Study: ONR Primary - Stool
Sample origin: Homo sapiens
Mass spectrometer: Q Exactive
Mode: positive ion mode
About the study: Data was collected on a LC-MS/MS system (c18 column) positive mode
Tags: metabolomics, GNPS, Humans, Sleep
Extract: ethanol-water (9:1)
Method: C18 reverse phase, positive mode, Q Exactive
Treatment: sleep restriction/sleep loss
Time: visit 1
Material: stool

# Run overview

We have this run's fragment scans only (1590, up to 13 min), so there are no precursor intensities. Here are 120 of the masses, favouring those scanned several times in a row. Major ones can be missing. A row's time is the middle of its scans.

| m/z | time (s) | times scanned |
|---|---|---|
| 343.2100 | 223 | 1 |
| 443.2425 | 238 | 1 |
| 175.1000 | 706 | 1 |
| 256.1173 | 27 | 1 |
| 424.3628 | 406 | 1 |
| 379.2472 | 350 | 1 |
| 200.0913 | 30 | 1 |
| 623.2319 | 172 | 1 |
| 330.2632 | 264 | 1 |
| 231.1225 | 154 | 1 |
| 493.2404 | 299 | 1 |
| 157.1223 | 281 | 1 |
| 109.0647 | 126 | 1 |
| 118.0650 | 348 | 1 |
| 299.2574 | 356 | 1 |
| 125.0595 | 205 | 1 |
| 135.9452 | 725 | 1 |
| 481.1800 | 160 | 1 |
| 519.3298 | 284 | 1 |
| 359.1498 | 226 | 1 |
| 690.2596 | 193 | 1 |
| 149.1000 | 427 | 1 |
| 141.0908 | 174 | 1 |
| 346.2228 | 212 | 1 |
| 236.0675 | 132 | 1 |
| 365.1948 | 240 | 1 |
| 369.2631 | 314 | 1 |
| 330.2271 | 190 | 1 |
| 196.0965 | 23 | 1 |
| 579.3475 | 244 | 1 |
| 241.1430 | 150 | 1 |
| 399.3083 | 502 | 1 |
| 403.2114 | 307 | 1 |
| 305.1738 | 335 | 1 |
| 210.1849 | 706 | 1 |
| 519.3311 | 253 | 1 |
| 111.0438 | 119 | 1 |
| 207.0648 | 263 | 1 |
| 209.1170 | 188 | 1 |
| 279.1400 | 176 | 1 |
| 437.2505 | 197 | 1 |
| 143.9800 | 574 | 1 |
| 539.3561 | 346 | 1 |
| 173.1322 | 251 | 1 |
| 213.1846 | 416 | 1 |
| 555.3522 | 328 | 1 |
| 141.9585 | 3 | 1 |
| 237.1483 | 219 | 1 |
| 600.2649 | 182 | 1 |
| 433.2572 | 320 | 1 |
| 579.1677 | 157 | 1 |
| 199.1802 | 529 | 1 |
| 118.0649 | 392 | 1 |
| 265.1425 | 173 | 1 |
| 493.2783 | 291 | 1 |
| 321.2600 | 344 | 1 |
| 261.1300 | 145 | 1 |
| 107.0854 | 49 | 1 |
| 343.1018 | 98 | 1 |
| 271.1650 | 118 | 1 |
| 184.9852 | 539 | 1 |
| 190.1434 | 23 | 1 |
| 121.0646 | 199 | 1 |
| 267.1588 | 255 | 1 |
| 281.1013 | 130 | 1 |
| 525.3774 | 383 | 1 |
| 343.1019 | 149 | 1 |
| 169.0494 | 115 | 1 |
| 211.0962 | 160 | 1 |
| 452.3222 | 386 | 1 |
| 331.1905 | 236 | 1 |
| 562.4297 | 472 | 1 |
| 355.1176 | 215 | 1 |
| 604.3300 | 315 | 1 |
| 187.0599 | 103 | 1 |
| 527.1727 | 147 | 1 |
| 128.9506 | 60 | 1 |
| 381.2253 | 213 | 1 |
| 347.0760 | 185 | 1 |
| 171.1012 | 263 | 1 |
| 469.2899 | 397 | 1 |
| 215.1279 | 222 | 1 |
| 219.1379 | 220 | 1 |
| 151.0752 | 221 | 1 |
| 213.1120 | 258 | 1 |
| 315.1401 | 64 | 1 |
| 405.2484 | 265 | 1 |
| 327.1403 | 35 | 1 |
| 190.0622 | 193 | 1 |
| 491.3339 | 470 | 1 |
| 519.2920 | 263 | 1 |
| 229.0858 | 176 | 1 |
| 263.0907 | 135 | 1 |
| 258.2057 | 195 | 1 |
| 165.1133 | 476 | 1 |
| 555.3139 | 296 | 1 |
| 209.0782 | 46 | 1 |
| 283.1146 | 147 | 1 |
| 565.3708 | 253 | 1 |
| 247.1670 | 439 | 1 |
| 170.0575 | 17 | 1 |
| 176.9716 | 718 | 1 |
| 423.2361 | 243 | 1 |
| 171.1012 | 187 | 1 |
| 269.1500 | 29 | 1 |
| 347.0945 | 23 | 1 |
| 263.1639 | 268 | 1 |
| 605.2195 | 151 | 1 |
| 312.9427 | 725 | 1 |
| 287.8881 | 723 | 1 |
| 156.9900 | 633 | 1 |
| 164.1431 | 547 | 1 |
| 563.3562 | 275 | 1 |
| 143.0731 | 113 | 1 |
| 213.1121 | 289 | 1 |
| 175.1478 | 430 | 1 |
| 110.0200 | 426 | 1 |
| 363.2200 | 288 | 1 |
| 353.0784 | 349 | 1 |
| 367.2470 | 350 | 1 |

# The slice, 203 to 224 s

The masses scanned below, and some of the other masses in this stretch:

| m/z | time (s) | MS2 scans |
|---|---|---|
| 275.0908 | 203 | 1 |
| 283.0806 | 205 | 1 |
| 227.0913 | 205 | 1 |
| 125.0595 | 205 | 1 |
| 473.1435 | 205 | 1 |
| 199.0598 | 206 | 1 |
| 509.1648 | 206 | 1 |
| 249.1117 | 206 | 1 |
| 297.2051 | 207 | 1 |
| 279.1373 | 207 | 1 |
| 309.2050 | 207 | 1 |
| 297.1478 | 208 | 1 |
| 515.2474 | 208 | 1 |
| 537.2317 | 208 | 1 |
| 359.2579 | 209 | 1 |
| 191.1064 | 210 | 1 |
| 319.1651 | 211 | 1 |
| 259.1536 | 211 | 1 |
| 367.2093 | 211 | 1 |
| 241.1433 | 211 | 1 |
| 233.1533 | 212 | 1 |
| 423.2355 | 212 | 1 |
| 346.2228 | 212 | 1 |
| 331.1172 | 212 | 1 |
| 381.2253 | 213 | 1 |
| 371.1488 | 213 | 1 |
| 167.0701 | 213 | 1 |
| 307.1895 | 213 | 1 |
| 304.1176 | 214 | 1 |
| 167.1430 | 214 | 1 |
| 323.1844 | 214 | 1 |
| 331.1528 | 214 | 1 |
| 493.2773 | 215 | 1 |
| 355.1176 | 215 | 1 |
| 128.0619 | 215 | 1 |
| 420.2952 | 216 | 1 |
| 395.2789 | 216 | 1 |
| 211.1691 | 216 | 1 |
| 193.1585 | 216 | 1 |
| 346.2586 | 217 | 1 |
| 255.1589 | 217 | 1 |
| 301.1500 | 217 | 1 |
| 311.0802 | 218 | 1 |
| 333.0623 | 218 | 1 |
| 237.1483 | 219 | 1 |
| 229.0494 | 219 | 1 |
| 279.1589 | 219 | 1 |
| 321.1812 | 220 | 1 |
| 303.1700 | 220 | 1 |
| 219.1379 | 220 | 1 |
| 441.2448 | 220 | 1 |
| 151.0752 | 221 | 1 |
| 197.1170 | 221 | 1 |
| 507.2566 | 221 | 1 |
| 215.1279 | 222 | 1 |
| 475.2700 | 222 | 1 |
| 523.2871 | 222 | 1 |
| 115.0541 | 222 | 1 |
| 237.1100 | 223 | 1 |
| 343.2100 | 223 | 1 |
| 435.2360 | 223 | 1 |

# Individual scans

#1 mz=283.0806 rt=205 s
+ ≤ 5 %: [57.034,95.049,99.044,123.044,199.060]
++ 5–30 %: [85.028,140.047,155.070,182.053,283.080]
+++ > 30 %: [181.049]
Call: C13H15O7+; most likely C13H14O7 as [M+H]+. No structure assigned. Estimated probability 0.80. Class: Benzene and substituted derivatives.
Assigned peaks: m/z 57.034 C3H5O+ | m/z 85.028 C4H5O2+ | m/z 140.047 C7H8O3+• | m/z 155.070 C8H11O3+ | m/z 181.049 C9H9O4+ | m/z 283.080 C13H15O7+ precursor
Ranked candidates for C13H14O7 [M+H]+: COc1cc(C(=O)OC2COC(=O)C2)cc(OC)c1O (in silico) 0.19 | none of these 0.81

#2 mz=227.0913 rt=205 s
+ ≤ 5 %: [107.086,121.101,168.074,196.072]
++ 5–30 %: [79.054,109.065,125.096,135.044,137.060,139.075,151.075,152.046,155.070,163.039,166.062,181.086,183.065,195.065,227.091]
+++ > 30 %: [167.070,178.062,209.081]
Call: C11H15O5+; most likely C11H14O5 as [M+H]+. No structure assigned. Estimated probability 0.83.
Assigned peaks: m/z 79.054 C6H7+ | m/z 107.086 C8H11+ | m/z 109.065 C7H9O+ | m/z 125.096 C8H13O+ | m/z 135.044 C8H7O2+ | m/z 137.060 C8H9O2+ | m/z 139.075 C8H11O2+ | m/z 151.075 C9H11O2+ | m/z 155.070 C8H11O3+ | m/z 163.039 C9H7O3+ | m/z 166.062 C9H10O3+• | m/z 167.070 C9H11O3+ | m/z 178.062 C10H10O3+• | m/z 181.086 C10H13O3+ | m/z 183.065 C9H11O4+ | m/z 195.065 C10H11O4+ | m/z 209.081 C11H13O4+ | m/z 227.091 C11H15O5+ precursor

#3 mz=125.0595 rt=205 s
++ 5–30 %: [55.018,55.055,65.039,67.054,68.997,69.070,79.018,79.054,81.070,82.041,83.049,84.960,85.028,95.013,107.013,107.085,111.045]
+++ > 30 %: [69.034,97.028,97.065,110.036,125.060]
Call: Composition C7H9O2+; not identified further. May be an in-source fragment. Estimated probability 1.00.
Assigned peaks: m/z 55.018 C3H3O+ | m/z 55.055 C4H7+ | m/z 65.039 C5H5+ | m/z 67.054 C5H7+ | m/z 68.997 C3HO2+ | m/z 69.034 C4H5O+ | m/z 69.070 C5H9+ | m/z 79.018 C5H3O+ | m/z 79.054 C6H7+ | m/z 81.070 C6H9+ | m/z 83.049 C5H7O+ | m/z 85.028 C4H5O2+ | m/z 95.013 C5H3O2+ | m/z 97.028 C5H5O2+ | m/z 97.065 C6H9O+ | m/z 110.036 C6H6O2+• | m/z 111.045 C6H7O2+ | m/z 125.060 C7H9O2+ precursor

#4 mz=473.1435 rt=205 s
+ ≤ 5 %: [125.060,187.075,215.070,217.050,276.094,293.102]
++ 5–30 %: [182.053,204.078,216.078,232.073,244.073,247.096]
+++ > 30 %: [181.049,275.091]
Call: Composition C24H25O10+; not identified further. Estimated probability 0.98.
Assigned peaks: m/z 181.049 C9H9O4+ | m/z 217.050 C12H9O4+ | m/z 247.096 C14H15O4+ | m/z 275.091 C15H15O5+ | m/z 293.102 C15H17O6+

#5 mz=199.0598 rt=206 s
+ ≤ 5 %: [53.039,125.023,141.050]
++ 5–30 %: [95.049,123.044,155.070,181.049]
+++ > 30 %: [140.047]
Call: Level 2: Syringic acid | C9H10O5 | [M+H]+ | COc1cc(C(=O)O)cc(OC)c1O. Compound class: Benzenoids > Benzene and substituted derivatives.
Assigned peaks: m/z 95.049 C6H7O+ | m/z 123.044 C7H7O2+ | m/z 125.023 C6H5O3+ | m/z 140.047 C7H8O3+• | m/z 155.070 C8H11O3+ | m/z 181.049 C9H9O4+

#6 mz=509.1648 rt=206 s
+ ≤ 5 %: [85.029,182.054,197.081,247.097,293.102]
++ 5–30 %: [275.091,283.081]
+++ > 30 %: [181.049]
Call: Composition C24H29O12+; not identified further. Estimated probability 0.99.
Assigned peaks: m/z 181.049 C9H9O4+ | m/z 275.091 C15H15O5+ | m/z 283.081 C13H15O7+

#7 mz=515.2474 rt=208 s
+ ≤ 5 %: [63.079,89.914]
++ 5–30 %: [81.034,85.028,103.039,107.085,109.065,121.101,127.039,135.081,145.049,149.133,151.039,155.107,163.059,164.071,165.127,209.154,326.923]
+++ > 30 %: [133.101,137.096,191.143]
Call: C25H39O11+; most likely C25H38O11 as [M+H]+. No structure assigned. Estimated probability 0.96. Class: Saccharolipids.
Assigned peaks: m/z 81.034 C5H5O+ | m/z 85.028 C4H5O2+ | m/z 103.039 C4H7O3+ | m/z 107.085 C8H11+ | m/z 109.065 C7H9O+ | m/z 127.039 C6H7O3+ | m/z 133.101 C10H13+ | m/z 137.096 C9H13O+ | m/z 145.049 C6H9O4+ | m/z 149.133 C11H17+ | m/z 151.039 C8H7O3+ | m/z 155.107 C9H15O2+ | m/z 163.059 C6H11O5+ | m/z 165.127 C11H17O+ | m/z 191.143 C13H19O+ | m/z 209.154 C13H21O2+
Ranked candidates for C25H38O11 [M+H]+: CC1=CC(=O)CC(C)(C)C1C=CC(C)OC1OC(CO)C(O)C(OC(=O)CC(C)(O)CC(=O)O)C1O (in silico) 0.08 | CC1=CC(=O)CC(C)(C)C1C=CC(C)OC1OC(COC(=O)CC(C)(O)CC(=O)O)C(O)C(O)C1O (in silico) 0.07 | none of these 0.85

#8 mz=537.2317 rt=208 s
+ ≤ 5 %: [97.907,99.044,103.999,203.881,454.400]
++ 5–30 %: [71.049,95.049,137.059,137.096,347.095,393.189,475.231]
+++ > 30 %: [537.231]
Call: C25H38NaO11+; most likely C25H38O11 as [M+Na]+. No structure assigned. This scan alone may not settle the call. Estimated probability 0.71.
Assigned peaks: m/z 71.049 C4H7O+ | m/z 95.049 C6H7O+ | m/z 99.044 C5H7O2+ | m/z 137.059 C8H9O2+ | m/z 137.096 C9H13O+ | m/z 347.095 C12H20NaO10+ | m/z 393.189 C19H30NaO7+ | m/z 475.231 C24H36NaO8+ | m/z 537.231 C25H38NaO11+ precursor
Ranked candidates for C25H38O11 [M+Na]+: CC1=CC(=O)CC(C)(C)C1C=CC(C)OC1OC(COC(=O)CC(C)(O)CC(=O)O)C(O)C(O)C1O (in silico) 0.10 | none of these 0.90

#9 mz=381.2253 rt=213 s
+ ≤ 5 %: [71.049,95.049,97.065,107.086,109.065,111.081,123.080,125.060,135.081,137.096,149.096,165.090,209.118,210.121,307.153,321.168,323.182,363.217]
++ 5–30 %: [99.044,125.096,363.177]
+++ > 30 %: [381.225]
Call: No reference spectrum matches. Formula: undetermined. By mass alone: 149.096 C10H13O+, 137.096 C9H13O+, 125.096 C8H13O+, 125.060 C7H9O2+, 111.081 C7H11O+, 109.065 C7H9O+, 107.086 C8H11+, 99.044 C5H7O2+, 97.065 C6H9O+, 95.049 C6H7O+, 71.049 C4H7O+.

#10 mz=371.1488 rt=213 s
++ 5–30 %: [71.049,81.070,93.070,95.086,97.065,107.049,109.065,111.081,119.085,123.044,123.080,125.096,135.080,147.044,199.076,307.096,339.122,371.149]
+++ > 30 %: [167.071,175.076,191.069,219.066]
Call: Tentative composition C21H23O6+. Estimated probability 0.81.
Assigned peaks: m/z 71.049 C4H7O+ | m/z 81.070 C6H9+ | m/z 93.070 C7H9+ | m/z 95.086 C7H11+ | m/z 97.065 C6H9O+ | m/z 107.049 C7H7O+ | m/z 109.065 C7H9O+ | m/z 111.081 C7H11O+ | m/z 119.085 C9H11+ | m/z 123.044 C7H7O2+ | m/z 125.096 C8H13O+ | m/z 147.044 C9H7O2+ | m/z 167.071 C9H11O3+ | m/z 175.076 C11H11O2+ | m/z 191.069 C11H11O3+ | m/z 199.076 C13H11O2+ | m/z 219.066 C12H11O4+ | m/z 307.096 C19H15O4+ | m/z 339.122 C20H19O5+ | m/z 371.149 C21H23O6+ precursor

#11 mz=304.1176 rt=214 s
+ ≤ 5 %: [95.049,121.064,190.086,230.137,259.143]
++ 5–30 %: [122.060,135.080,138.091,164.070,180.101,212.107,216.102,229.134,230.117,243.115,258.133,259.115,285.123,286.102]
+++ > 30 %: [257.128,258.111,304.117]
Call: Tentative composition C16H18NO5+. This ion alone may not settle the call.

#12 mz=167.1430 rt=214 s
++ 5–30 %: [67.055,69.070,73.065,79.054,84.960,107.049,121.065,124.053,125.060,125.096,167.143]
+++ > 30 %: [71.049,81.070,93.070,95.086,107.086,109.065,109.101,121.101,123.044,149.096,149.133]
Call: C11H19O+; most likely C11H18O as [M+H]+. No structure assigned. Estimated probability 0.82.
Assigned peaks: m/z 67.055 C5H7+ | m/z 69.070 C5H9+ | m/z 71.049 C4H7O+ | m/z 73.065 C4H9O+ | m/z 79.054 C6H7+ | m/z 81.070 C6H9+ | m/z 93.070 C7H9+ | m/z 95.086 C7H11+ | m/z 107.086 C8H11+ | m/z 109.065 C7H9O+ | m/z 109.101 C8H13+ | m/z 125.096 C8H13O+ | m/z 149.133 C11H17+ | m/z 167.143 C11H19O+ precursor
Ranked candidates for C11H18O [M+H]+: Nopol, CC1(C)C2CC=C(CCO)C1C2 0.12 | none of these 0.88

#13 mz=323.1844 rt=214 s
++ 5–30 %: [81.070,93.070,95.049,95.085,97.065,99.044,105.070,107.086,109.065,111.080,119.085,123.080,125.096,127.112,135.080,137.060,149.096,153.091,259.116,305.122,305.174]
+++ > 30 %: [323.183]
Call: Tentative composition C18H27O5+. This scan alone may not settle the call. Estimated probability 0.68.
Assigned peaks: m/z 81.070 C6H9+ | m/z 93.070 C7H9+ | m/z 95.049 C6H7O+ | m/z 95.085 C7H11+ | m/z 97.065 C6H9O+ | m/z 99.044 C5H7O2+ | m/z 105.070 C8H9+ | m/z 107.086 C8H11+ | m/z 109.065 C7H9O+ | m/z 111.080 C7H11O+ | m/z 119.085 C9H11+ | m/z 125.096 C8H13O+ | m/z 127.112 C8H15O+ | m/z 137.060 C8H9O2+ | m/z 149.096 C10H13O+ | m/z 153.091 C9H13O2+ | m/z 305.174 C18H25O4+ | m/z 323.183 C18H27O5+ precursor

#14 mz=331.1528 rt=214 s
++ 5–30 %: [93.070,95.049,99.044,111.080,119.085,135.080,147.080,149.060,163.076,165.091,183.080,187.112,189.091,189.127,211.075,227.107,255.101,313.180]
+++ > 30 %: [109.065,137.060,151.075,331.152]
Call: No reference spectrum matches. Tentative formulas, best first: C19H23O5+ 0.48. By mass alone: 165.091 C10H13O2+, 151.075 C9H11O2+, 137.060 C8H9O2+, 119.085 C9H11+, 111.080 C7H11O+, 109.065 C7H9O+, 99.044 C5H7O2+, 95.049 C6H7O+, 93.070 C7H9+.

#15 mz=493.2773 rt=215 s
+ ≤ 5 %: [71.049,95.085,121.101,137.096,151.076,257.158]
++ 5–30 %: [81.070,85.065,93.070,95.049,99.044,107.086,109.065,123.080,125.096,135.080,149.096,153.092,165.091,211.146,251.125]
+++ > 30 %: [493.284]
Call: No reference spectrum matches. Tentative formulas, best first: C25H42NaO8+ 0.08. By mass alone: 151.076 C9H11O2+, 149.096 C10H13O+, 137.096 C9H13O+, 125.096 C8H13O+, 109.065 C7H9O+, 107.086 C8H11+, 99.044 C5H7O2+, 95.085 C7H11+, 95.049 C6H7O+, 93.070 C7H9+, 85.065 C5H9O+, 81.070 C6H9+, 71.049 C4H7O+.

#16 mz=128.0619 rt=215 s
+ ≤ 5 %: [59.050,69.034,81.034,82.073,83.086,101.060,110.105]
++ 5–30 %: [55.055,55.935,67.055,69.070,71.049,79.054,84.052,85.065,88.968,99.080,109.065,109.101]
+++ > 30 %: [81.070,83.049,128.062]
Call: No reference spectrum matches. Formula: undetermined. By mass alone: 67.055 C5H7+.

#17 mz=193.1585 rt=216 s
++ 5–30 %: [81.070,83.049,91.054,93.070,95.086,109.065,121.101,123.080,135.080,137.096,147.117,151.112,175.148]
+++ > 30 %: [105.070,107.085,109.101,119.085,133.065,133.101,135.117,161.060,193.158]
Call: Composition C13H21O+; not identified further. Estimated probability 1.00.
Assigned peaks: m/z 81.070 C6H9+ | m/z 83.049 C5H7O+ | m/z 91.054 C7H7+ | m/z 93.070 C7H9+ | m/z 95.086 C7H11+ | m/z 105.070 C8H9+ | m/z 107.085 C8H11+ | m/z 109.065 C7H9O+ | m/z 109.101 C8H13+ | m/z 119.085 C9H11+ | m/z 133.101 C10H13+ | m/z 135.117 C10H15+ | m/z 137.096 C9H13O+ | m/z 147.117 C11H15+ | m/z 151.112 C10H15O+ | m/z 175.148 C13H19+ | m/z 193.158 C13H21O+ precursor

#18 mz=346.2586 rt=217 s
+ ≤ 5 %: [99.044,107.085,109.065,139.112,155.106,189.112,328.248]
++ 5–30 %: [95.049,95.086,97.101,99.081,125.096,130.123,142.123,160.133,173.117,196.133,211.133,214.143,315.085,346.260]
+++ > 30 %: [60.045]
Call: C18H36NO5+; most likely C18H35NO5 as [M+H]+. No structure assigned. This scan alone may not settle the call. Estimated probability 0.71.
Assigned peaks: m/z 60.045 C2H6NO+ | m/z 95.049 C6H7O+ | m/z 95.086 C7H11+ | m/z 97.101 C7H13+ | m/z 99.044 C5H7O2+ | m/z 99.081 C6H11O+ | m/z 107.085 C8H11+ | m/z 109.065 C7H9O+ | m/z 125.096 C8H13O+ | m/z 130.123 C7H16NO+ | m/z 139.112 C9H15O+ | m/z 142.123 C8H16NO+ | m/z 155.106 C9H15O2+ | m/z 160.133 C8H18NO2+ | m/z 173.117 C9H17O3+ | m/z 214.143 C11H20NO3+ | m/z 328.248 C18H34NO4+ | m/z 346.260 C18H36NO5+ precursor

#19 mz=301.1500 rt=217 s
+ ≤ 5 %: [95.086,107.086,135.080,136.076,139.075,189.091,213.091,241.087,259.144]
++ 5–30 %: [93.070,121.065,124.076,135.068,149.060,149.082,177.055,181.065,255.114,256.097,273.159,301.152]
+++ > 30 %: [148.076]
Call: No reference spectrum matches. Tentative formulas, best first: C12H21N4O5+ 0.58. The first would be C12H20N4O5 as [M+H]+. If C12H21N4O5+: assigned ions: 177.055 C10H9O3+, 149.060 C9H9O2+, 148.076 C9H10NO+, 136.076 C8H10NO+, 124.076 C7H10NO+, 121.065 C8H9O+, 93.070 C7H9+.

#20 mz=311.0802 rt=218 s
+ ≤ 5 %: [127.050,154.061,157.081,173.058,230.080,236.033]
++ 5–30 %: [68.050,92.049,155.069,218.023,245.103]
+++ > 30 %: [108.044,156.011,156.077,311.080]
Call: Putatively Sulfadimethoxine (C12H14N4O4S, [M+H]+): n1c(NS(=O)(=O)c2ccc(N)cc2)cc(OC)nc1OC. Compound class: Benzenoids > Benzene and substituted derivatives.
Assigned peaks: m/z 92.049 C6H6N+ (piece *c1ccc(N)cc1) | m/z 108.044 C6H6NO+ | m/z 127.050 C5H7N2O2+ | m/z 154.061 C6H8N3O2+ (piece *Nc1cc(OC)nc(OC)n1) | m/z 156.011 C6H6NO2S+ (piece *S(=O)(=O)c1ccc(N)cc1) | m/z 156.077 C6H10N3O2+ (piece *Nc1cc(OC)nc(OC)n1) | m/z 218.023 C6H8N3O4S+ (piece *S(=O)(=O)Nc1cc(OC)nc(OC)n1) | m/z 245.103 C12H13N4O2+ | m/z 311.080 C12H15N4O4S+ precursor

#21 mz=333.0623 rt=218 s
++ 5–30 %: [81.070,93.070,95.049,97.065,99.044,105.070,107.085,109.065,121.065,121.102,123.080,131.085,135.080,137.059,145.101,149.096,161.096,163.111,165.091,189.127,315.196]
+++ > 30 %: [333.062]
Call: Comes out with scan 20, and together they fit one molecule, C12H14N4O4S, as [M+H]+ there and [M+Na]+ here. [M+Na]+ of C12H14N4O4S, probably Sulfadimethoxine, COc1cc(NS(=O)(=O)c2ccc(N)cc2)nc(OC)n1. This scan alone may not settle the call. Estimated probability 0.78.
Assigned peaks: m/z 81.070 C6H9+ | m/z 93.070 C7H9+ | m/z 95.049 C6H7O+ | m/z 97.065 C6H9O+ | m/z 99.044 C5H7O2+ | m/z 105.070 C8H9+ | m/z 107.085 C8H11+ | m/z 109.065 C7H9O+ | m/z 121.065 C8H9O+ | m/z 131.085 C10H11+ | m/z 137.059 C8H9O2+ | m/z 149.096 C10H13O+ | m/z 165.091 C10H13O2+ | m/z 333.062 C12H14N4NaO4S+ precursor
Ranked candidates for C12H14N4O4S [M+Na]+: Sulfadimethoxine, COc1cc(NS(=O)(=O)c2ccc(N)cc2)nc(OC)n1 0.78 | none of these 0.22

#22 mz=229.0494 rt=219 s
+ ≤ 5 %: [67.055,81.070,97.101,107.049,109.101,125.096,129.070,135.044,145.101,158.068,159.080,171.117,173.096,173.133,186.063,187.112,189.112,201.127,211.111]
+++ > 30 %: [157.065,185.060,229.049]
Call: [M+H]+ of C13H8O4; best candidate, uncertain: Urolithin, O=c1oc2cc(O)ccc2c2ccc(O)cc12. Estimated probability 0.58.
Assigned peaks: m/z 129.070 C10H9+ | m/z 157.065 C11H9O+ | m/z 185.060 C12H9O2+ | m/z 229.049 C13H9O4+ precursor
Ranked candidates for C13H8O4 [M+H]+: Urolithin, O=c1oc2cc(O)ccc2c2ccc(O)cc12 0.58 | none of these 0.42

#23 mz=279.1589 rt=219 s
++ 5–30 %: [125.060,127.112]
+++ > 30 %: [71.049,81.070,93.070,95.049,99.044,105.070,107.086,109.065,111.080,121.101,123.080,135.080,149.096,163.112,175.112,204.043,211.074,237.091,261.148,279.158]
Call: C16H23O4+; most likely C16H22O4 as [M+H]+. No structure assigned. Estimated probability 0.80.
Assigned peaks: m/z 71.049 C4H7O+ | m/z 81.070 C6H9+ | m/z 93.070 C7H9+ | m/z 95.049 C6H7O+ | m/z 99.044 C5H7O2+ | m/z 105.070 C8H9+ | m/z 107.086 C8H11+ | m/z 109.065 C7H9O+ | m/z 111.080 C7H11O+ | m/z 125.060 C7H9O2+ | m/z 127.112 C8H15O+ | m/z 149.096 C10H13O+ | m/z 163.112 C11H15O+ | m/z 175.112 C12H15O+ | m/z 261.148 C16H21O3+ | m/z 279.158 C16H23O4+ precursor

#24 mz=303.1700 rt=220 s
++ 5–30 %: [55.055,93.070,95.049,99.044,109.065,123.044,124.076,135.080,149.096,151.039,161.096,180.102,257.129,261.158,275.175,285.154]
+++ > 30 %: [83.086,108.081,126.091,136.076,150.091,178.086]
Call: Composition C17H23N2O3+; not identified further. Estimated probability 0.99.
Assigned peaks: m/z 55.055 C4H7+ | m/z 83.086 C6H11+ | m/z 93.070 C7H9+ | m/z 95.049 C6H7O+ | m/z 99.044 C5H7O2+ | m/z 108.081 C7H10N+ | m/z 109.065 C7H9O+ | m/z 123.044 C7H7O2+ | m/z 124.076 C7H10NO+ | m/z 126.091 C7H12NO+ | m/z 136.076 C8H10NO+ | m/z 149.096 C10H13O+ | m/z 150.091 C9H12NO+ | m/z 151.039 C8H7O3+ | m/z 161.096 C11H13O+ | m/z 178.086 C10H12NO2+ | m/z 180.102 C10H14NO2+ | m/z 257.129 C15H17N2O2+ | m/z 275.175 C16H23N2O2+

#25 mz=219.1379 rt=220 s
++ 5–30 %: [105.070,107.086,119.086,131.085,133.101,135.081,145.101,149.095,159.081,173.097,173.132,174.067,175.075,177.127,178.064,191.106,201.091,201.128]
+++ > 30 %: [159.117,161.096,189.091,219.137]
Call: Composition C14H19O2+; not identified further. Estimated probability 1.00.
Assigned peaks: m/z 105.070 C8H9+ | m/z 107.086 C8H11+ | m/z 119.086 C9H11+ | m/z 131.085 C10H11+ | m/z 133.101 C10H13+ | m/z 145.101 C11H13+ | m/z 149.095 C10H13O+ | m/z 159.081 C11H11O+ | m/z 159.117 C12H15+ | m/z 161.096 C11H13O+ | m/z 173.097 C12H13O+ | m/z 173.132 C13H17+ | m/z 175.075 C11H11O2+ | m/z 177.127 C12H17O+ | m/z 189.091 C12H13O2+ | m/z 191.106 C12H15O2+ | m/z 201.128 C14H17O+ | m/z 219.137 C14H19O2+ precursor

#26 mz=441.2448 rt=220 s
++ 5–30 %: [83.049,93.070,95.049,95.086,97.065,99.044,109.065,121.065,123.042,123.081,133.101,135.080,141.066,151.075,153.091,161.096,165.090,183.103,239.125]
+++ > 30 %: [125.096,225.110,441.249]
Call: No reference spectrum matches. Formula: undetermined. By mass alone: 153.091 C9H13O2+, 141.066 C6H9N2O2+, 133.101 C10H13+, 125.096 C8H13O+, 121.065 C8H9O+, 109.065 C7H9O+, 99.044 C5H7O2+, 97.065 C6H9O+, 95.086 C7H11+, 95.049 C6H7O+, 93.070 C7H9+, 83.049 C5H7O+.

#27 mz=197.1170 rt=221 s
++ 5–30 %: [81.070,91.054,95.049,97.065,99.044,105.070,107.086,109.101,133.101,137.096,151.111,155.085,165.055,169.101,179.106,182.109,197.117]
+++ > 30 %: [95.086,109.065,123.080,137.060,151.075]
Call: Composition C11H17O3+; not identified further. Estimated probability 1.00.
Assigned peaks: m/z 81.070 C6H9+ | m/z 91.054 C7H7+ | m/z 95.049 C6H7O+ | m/z 95.086 C7H11+ | m/z 97.065 C6H9O+ | m/z 99.044 C5H7O2+ | m/z 105.070 C8H9+ | m/z 107.086 C8H11+ | m/z 109.065 C7H9O+ | m/z 109.101 C8H13+ | m/z 133.101 C10H13+ | m/z 137.060 C8H9O2+ | m/z 137.096 C9H13O+ | m/z 151.075 C9H11O2+ | m/z 151.111 C10H15O+ | m/z 179.106 C11H15O2+ | m/z 197.117 C11H17O3+ precursor

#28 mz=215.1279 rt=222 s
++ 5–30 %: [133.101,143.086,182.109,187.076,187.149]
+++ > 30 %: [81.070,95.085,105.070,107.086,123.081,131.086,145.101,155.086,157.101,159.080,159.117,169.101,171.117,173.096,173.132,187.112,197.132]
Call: Composition C11H19O4+; not identified further. This scan alone may not settle the call.

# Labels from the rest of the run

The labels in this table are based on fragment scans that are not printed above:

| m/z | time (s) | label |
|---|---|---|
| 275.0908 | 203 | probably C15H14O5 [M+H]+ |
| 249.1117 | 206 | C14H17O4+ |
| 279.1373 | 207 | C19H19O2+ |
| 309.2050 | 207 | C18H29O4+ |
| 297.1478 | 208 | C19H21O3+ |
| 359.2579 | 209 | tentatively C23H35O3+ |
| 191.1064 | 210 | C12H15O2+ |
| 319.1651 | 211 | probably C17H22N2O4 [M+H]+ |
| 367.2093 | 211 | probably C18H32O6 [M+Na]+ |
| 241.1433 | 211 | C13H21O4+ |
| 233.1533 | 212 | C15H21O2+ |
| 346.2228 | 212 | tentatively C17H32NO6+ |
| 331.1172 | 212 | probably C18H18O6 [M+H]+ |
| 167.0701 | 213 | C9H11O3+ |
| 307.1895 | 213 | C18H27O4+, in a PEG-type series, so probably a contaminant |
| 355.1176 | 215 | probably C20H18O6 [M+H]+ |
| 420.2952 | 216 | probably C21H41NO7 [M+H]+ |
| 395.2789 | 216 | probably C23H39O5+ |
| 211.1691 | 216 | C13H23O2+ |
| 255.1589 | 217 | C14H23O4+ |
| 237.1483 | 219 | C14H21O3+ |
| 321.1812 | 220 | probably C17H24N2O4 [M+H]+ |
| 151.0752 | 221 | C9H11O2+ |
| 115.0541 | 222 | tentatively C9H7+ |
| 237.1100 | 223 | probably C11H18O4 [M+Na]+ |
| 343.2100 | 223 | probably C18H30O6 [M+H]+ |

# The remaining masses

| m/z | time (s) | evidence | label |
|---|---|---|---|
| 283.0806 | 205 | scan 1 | probably C13H14O7 [M+H]+ |
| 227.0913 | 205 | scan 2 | probably C11H14O5 [M+H]+ |
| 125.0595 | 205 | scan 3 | C7H9O2+ |
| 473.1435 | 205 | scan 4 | C24H25O10+ |
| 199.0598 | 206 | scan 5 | putatively Syringic acid, C9H10O5 [M+H]+ |
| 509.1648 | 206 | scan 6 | C24H29O12+ |
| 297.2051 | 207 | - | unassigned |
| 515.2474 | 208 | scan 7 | probably C25H38O11 [M+H]+ |
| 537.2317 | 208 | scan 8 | probably C25H38O11 [M+Na]+ |
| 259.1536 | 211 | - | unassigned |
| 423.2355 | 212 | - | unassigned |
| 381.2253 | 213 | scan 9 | unassigned |
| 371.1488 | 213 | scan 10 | tentatively C21H23O6+ |
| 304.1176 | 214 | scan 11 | tentatively C16H18NO5+ |
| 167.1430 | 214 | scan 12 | probably C11H18O [M+H]+ |
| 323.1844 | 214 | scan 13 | tentatively C18H27O5+ |
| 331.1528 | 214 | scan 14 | unassigned |
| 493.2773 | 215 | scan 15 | unassigned |
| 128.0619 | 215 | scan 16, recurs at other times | unassigned (perhaps background, or a peak's tail) |
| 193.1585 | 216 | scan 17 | C13H21O+ |
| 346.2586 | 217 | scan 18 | probably C18H35NO5 [M+H]+ |
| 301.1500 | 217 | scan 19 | unassigned |
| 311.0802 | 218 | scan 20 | putatively Sulfadimethoxine, C12H14N4O4S [M+H]+, often an added standard |
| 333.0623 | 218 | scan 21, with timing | probably [M+Na]+ of the molecule that gives 311.0802 (putatively Sulfadimethoxine), often an added standard |
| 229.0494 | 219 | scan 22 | tentatively Urolithin, C13H8O4 [M+H]+ |
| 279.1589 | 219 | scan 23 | probably C16H22O4 [M+H]+ |
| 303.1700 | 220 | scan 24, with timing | probably [M+H-H2O]+ of the molecule that gives 321.1812 (C17H24N2O4) |
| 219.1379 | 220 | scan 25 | C14H19O2+, in a PEG-type series, so probably a contaminant |
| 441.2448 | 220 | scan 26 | unassigned |
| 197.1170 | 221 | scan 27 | C11H17O3+ |
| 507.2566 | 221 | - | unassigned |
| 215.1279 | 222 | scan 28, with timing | probably [M+H]+ of the molecule that gives 237.1100 (C11H18O4) |
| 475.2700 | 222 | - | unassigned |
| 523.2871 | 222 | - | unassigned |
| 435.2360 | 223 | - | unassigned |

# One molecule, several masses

- At 218 s, 2 masses probably come from one molecule, putatively Sulfadimethoxine (C12H14N4O4S), often an added standard: 311.0802 [M+H]+ and 333.0623 [M+Na]+.
- At 220 s, 2 masses probably come from one molecule, C17H24N2O4: 321.1812 [M+H]+ and 303.1700 [M+H-H2O]+.
- At 223 s, 2 masses probably come from one molecule, C11H18O4: 237.1100 [M+Na]+ and 215.1279 [M+H]+.